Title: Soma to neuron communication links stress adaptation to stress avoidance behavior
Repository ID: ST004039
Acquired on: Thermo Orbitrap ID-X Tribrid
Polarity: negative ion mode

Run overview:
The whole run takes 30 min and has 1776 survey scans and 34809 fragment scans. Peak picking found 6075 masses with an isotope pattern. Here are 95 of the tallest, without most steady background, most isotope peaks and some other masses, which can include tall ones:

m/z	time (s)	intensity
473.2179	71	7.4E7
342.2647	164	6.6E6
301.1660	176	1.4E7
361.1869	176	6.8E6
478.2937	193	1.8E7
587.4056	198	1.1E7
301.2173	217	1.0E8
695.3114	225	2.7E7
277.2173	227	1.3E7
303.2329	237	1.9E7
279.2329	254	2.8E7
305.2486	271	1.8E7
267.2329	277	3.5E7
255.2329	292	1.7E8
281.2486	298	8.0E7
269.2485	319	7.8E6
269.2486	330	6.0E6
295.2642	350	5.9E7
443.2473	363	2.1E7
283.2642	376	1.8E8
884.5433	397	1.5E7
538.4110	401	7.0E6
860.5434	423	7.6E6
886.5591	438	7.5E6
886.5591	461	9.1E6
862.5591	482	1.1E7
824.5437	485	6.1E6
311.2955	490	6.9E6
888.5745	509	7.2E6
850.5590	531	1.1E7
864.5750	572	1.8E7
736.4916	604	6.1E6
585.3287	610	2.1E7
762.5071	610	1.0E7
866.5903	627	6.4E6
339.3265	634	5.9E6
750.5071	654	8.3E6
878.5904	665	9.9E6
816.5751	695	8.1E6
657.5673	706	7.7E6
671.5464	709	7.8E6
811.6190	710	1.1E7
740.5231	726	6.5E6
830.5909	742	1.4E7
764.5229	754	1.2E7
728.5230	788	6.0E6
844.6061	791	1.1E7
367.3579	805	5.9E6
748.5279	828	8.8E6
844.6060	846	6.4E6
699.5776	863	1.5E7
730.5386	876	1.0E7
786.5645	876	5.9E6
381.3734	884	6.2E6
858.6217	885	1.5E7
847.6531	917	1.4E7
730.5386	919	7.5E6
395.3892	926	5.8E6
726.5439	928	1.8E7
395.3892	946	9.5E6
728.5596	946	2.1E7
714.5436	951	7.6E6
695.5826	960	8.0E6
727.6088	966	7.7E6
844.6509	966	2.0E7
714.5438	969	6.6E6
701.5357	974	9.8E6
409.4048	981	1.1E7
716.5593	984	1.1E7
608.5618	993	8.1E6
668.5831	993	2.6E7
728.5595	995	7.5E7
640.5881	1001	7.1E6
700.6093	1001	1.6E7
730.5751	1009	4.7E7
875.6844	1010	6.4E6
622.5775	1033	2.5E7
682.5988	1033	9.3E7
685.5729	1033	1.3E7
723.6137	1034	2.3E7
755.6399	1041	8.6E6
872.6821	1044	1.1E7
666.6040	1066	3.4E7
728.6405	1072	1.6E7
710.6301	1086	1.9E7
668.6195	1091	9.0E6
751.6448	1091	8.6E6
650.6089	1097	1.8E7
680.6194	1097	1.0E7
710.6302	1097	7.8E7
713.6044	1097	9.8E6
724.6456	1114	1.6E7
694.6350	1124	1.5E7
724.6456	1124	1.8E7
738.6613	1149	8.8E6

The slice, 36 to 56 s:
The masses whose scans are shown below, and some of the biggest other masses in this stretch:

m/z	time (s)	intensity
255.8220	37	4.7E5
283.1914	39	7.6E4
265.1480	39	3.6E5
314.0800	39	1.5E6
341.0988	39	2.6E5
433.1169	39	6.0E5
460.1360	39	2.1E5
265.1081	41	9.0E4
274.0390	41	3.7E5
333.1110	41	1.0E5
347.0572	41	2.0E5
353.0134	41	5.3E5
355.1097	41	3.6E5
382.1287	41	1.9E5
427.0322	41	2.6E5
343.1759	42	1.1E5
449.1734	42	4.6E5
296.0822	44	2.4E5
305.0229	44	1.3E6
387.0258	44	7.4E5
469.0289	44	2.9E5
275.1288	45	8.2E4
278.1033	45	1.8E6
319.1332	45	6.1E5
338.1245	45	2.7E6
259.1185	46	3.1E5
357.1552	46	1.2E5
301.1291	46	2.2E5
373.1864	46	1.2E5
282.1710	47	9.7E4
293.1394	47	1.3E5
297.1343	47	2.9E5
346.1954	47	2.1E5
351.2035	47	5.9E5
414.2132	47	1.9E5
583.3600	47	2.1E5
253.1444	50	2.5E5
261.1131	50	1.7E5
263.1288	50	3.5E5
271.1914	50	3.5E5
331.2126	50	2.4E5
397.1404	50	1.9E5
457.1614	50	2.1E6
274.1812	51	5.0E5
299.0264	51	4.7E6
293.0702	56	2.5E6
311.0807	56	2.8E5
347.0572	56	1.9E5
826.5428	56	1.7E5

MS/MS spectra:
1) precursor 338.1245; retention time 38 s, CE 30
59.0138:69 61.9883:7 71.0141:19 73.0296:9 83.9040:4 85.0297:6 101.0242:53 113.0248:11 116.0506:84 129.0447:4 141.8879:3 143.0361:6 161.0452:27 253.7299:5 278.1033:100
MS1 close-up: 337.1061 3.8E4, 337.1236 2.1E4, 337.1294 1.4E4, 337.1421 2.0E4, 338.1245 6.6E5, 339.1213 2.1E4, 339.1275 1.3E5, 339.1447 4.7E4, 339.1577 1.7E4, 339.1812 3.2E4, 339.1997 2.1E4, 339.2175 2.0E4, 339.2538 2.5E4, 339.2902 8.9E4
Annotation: Ion formula C16H20NO7-; adduct and structure open.
Peak assignments:
- 59.0138: C2H3O2-
- 71.0141: C3H3O2-
- 73.0296: C3H5O2-
- 85.0297: C4H5O2-
- 101.0242: C4H5O3-
- 113.0248: C5H5O3-
- 116.0506: C8H6N-
- 161.0452: C6H9O5- loss of C10H11NO2
- 278.1033: C14H16NO5- loss of C2H4O2

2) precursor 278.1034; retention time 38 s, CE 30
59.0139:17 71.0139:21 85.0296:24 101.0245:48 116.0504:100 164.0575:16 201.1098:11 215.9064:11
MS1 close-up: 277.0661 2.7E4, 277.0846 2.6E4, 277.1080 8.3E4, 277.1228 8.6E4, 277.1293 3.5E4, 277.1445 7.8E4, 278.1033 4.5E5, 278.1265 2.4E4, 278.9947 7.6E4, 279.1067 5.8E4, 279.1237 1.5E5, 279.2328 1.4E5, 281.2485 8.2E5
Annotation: Appears at about the same time as scan 1, whose fragments include this mass, so it may be a piece formed before the scan. Going by this scan only: Tentative composition C14H16NO5-.
Peak assignments:
- 59.0139: C2H3O2-
- 71.0139: C3H3O2-
- 85.0296: C4H5O2- loss of C10H11NO3
- 101.0245: C4H5O3- loss of C10H11NO2
- 116.0504: C8H6N- loss of C6H10O5

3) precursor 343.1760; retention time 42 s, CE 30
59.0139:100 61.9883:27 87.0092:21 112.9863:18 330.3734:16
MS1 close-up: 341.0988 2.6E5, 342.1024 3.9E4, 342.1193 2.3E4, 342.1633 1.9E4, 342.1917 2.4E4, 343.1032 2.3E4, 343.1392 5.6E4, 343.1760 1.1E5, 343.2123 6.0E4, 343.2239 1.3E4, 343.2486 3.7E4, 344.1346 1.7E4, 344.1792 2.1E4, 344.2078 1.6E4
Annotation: Ion formula C17H27O7-; adduct and structure open.
Peak assignments:
- 59.0139: C2H3O2-
- 87.0092: C3H3O3-

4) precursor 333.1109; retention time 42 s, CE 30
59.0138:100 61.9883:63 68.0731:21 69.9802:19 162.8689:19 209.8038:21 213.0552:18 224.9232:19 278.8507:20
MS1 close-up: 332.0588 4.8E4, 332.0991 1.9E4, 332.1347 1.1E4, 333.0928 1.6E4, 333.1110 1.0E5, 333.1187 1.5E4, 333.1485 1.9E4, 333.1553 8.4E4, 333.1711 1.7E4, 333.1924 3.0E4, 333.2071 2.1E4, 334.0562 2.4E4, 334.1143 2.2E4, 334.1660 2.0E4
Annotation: Tentative composition C15H22ClO6-. This ion alone may not settle the call. Much of the strong signal is not assigned to this ion. The spectrum may be mixed.

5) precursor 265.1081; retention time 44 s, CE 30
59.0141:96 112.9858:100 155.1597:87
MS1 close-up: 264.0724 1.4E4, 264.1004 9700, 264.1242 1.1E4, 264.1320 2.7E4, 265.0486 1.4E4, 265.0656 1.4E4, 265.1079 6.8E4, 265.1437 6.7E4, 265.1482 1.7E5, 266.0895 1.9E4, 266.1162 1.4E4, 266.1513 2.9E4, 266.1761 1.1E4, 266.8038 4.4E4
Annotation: Tentative composition C14H17O5-. This ion alone may not settle the call. The spectrum may be mixed.

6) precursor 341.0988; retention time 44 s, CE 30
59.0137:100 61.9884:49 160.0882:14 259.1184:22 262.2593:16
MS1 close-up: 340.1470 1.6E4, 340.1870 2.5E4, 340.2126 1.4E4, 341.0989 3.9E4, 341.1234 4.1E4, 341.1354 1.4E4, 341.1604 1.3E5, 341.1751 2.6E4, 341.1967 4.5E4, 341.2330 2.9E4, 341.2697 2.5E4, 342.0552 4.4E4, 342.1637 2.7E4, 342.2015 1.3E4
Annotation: Tentative composition C14H17N2O8-. The spectrum may be mixed.
Peak assignments:
- 59.0137: C2H3O2-

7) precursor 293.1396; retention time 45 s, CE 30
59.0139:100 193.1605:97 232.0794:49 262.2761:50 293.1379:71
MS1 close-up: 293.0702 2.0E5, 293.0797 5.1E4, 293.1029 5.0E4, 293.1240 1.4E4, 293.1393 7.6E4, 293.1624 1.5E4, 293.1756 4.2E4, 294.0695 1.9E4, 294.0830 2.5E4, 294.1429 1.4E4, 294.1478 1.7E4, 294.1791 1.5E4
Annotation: Tentative composition C16H21O5-. This scan alone may not settle the call. The spectrum may be mixed.
Peak assignments:
- 59.0139: C2H3O2-
- 193.1605: C13H21O- loss of C3O4
- 293.1379: precursor

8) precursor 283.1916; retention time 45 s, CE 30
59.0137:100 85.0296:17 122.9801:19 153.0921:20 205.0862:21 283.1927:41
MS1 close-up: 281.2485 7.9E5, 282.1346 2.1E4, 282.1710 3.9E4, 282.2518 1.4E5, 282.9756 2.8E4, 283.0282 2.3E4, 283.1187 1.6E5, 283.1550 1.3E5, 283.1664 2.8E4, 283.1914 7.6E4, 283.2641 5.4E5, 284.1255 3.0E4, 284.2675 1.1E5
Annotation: Ion formula C16H27O4-; adduct and structure open. This scan alone may not settle the call. The spectrum may be mixed.
Peak assignments:
- 59.0137: C2H3O2-
- 85.0296: C4H5O2- loss of C12H22O2
- 153.0921: C9H13O2- loss of C7H14O2
- 283.1927: precursor

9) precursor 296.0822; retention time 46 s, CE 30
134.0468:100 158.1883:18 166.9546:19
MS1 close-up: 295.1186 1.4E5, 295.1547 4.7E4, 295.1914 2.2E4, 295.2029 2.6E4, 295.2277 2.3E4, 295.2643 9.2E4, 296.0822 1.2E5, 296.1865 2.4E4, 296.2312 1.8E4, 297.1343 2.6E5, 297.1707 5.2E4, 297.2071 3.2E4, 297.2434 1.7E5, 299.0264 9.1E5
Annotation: Tentative composition C11H14N5O3S-.
Peak assignments:
- 134.0468: C5H4N5- loss of C6H10O3S
Possible structures for C11H15N5O3S [M-H]- (probability):
- 5'-methylthioadenosine, CSCC1OC(n2cnc3c(N)ncnc32)C(O)C1O 0.32
- not listed 0.68

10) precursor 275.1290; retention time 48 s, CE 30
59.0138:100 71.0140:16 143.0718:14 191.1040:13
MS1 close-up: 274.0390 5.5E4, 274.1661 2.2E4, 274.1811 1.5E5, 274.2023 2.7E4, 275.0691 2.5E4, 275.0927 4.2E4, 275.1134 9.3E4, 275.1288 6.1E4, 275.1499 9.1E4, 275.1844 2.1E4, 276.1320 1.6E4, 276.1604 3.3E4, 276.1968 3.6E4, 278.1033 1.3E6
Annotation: Tentative composition C16H19O4-. This scan alone may not settle the call. The spectrum may be mixed.
Peak assignments:
- 59.0138: C2H3O2-
- 71.0140: C3H3O2-
- 143.0718: C7H11O3- loss of C9H8O

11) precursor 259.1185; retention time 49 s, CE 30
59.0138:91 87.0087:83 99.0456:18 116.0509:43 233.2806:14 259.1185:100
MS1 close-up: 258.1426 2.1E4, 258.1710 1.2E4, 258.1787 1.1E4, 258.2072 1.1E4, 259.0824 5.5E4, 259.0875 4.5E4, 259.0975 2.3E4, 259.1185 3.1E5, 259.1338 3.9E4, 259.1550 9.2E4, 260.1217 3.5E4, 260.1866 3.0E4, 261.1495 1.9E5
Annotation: Ion formula C12H19O6-; adduct and structure open.
Peak assignments:
- 59.0138: C2H3O2-
- 87.0087: C3H3O3- loss of C9H16O3
- 99.0456: C5H7O2- loss of C7H12O4
- 259.1185: precursor
Possible structures for C12H20O6 [M-H]- (probability):
- 8-[(2S,4S)-2,4-dihydroxy-3-oxooxolan-2-yl]octanoic acid, O=C(O)CCCCCCCC1(O)OCC(O)C1=O 0.09
- CC(=O)OCCCC(O)CC1CC(O)CC(=O)O1 0.06
- not listed 0.85

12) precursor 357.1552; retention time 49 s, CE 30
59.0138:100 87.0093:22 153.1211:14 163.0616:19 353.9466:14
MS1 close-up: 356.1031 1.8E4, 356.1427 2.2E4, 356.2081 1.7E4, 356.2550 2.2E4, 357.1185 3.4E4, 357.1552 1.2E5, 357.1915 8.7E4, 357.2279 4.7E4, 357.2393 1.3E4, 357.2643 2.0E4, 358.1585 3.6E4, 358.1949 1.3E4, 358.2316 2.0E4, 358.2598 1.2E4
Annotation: Tentative composition C17H25O8-. The spectrum may be mixed.
Peak assignments:
- 59.0138: C2H3O2-
- 87.0093: C3H3O3-
- 163.0616: C6H11O5- loss of C11H14O3

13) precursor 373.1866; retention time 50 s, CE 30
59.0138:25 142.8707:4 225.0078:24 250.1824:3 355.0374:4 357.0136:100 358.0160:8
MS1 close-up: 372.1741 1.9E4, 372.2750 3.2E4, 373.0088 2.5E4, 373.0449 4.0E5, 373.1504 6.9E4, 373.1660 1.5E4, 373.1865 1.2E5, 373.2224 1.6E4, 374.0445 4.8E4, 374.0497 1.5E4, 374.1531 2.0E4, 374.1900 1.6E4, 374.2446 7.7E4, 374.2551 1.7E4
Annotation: Tentative composition C18H29O8-. This scan alone may not settle the call. Much of the strong signal is not assigned to this ion. The spectrum may be mixed.

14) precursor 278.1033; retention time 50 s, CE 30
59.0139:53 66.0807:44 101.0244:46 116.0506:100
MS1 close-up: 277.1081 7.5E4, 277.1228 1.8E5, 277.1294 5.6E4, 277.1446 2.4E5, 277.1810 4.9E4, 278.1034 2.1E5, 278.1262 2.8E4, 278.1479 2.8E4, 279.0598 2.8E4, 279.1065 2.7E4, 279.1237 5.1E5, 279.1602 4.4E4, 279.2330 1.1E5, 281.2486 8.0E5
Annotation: Comes out with scan 1, which has this ion among its fragments, so it may be a piece formed before the scan. Going by this scan only: Tentative composition C14H16NO5-.
Peak assignments:
- 59.0139: C2H3O2-
- 101.0244: C4H5O3- loss of C10H11NO2
- 116.0506: C8H6N- loss of C6H10O5

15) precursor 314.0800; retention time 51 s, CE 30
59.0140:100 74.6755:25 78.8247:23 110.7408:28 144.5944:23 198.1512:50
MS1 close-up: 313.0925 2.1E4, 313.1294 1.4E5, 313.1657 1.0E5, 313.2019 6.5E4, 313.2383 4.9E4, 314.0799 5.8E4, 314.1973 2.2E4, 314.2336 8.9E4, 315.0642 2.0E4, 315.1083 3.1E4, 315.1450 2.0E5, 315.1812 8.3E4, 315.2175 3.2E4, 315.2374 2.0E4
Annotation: Tentative composition C14H17ClNO5-. This ion alone may not settle the call. Much of the strong signal is not assigned to this ion. The spectrum may be mixed.

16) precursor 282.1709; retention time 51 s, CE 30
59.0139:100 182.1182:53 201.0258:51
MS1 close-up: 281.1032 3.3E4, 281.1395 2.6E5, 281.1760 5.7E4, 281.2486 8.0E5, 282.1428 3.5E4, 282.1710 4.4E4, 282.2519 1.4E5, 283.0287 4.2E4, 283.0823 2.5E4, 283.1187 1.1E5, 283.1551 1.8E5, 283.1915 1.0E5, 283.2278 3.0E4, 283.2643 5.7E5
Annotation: Tentative composition C15H24NO4-. This scan alone may not settle the call. The spectrum may be mixed.
Peak assignments:
- 59.0139: C2H3O2-
- 182.1182: C10H16NO2- loss of C5H8O2

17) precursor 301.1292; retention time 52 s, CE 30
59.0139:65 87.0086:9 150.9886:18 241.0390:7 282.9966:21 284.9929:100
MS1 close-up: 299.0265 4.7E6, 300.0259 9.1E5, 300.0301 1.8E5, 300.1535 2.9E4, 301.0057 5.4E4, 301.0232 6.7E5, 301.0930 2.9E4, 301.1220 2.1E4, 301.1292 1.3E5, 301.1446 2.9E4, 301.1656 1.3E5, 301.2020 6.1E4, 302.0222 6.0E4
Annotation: Tentative composition C14H21O7-. This scan alone may not settle the call. The spectrum may be mixed.

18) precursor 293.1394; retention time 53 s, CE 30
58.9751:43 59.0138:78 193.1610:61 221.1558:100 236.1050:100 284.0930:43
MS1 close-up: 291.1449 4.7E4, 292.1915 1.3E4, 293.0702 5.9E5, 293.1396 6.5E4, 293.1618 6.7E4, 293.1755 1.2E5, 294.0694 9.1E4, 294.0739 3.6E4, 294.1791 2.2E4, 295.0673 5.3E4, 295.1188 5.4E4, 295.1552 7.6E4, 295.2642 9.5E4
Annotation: Tentative composition C16H21O5-. The spectrum may be mixed.

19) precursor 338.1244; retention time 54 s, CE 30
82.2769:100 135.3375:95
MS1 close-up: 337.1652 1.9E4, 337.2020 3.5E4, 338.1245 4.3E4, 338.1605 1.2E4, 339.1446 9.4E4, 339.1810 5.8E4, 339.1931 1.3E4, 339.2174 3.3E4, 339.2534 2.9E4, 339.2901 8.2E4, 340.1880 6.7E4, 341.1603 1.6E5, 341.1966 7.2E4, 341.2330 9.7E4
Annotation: Tentative composition C16H20NO7-. This scan alone may not settle the call. Much of the strong signal is not assigned to this ion.

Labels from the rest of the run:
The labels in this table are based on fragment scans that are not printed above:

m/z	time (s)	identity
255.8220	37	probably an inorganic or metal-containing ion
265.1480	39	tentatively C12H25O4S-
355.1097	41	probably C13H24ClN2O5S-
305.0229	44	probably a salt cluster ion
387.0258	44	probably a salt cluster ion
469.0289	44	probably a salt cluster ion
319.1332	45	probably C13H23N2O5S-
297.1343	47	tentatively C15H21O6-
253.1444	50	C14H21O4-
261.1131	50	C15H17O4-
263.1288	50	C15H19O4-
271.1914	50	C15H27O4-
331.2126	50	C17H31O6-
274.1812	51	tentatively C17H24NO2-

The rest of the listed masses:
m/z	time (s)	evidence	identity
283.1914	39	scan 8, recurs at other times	probably C16H27O4- (the spectrum may be mixed) (perhaps background, or a peak's tail)
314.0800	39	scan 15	tentatively C14H17ClNO5- (the spectrum may be mixed)
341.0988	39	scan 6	tentatively C14H17N2O8- (the spectrum may be mixed)
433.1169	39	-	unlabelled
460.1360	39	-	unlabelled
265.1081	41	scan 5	tentatively C14H17O5- (the spectrum may be mixed)
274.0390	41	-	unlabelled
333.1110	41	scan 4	tentatively C15H22ClO6- (the spectrum may be mixed)
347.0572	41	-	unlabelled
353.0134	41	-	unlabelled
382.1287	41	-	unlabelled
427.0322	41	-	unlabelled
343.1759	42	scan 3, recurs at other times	C17H27O7- (perhaps background, or a peak's tail)
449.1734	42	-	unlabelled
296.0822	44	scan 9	tentatively C11H14N5O3S-
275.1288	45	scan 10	tentatively C16H19O4- (the spectrum may be mixed)
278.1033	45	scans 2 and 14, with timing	C14H16NO5-, probably an in-source fragment of the molecule that gives 338.1245 (C16H20NO7-)
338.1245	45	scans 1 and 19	C16H20NO7-
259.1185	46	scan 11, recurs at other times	C12H19O6- (perhaps background, or a peak's tail)
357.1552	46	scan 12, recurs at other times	tentatively C17H25O8- (the spectrum may be mixed) (perhaps background, or a peak's tail)
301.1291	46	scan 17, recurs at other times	tentatively C14H21O7- (the spectrum may be mixed) (perhaps background, or a peak's tail)
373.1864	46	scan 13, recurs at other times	tentatively C18H29O8- (the spectrum may be mixed) (perhaps background, or a peak's tail)
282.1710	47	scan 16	tentatively C15H24NO4- (the spectrum may be mixed)
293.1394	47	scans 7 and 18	tentatively C16H21O5- (the spectrum may be mixed)
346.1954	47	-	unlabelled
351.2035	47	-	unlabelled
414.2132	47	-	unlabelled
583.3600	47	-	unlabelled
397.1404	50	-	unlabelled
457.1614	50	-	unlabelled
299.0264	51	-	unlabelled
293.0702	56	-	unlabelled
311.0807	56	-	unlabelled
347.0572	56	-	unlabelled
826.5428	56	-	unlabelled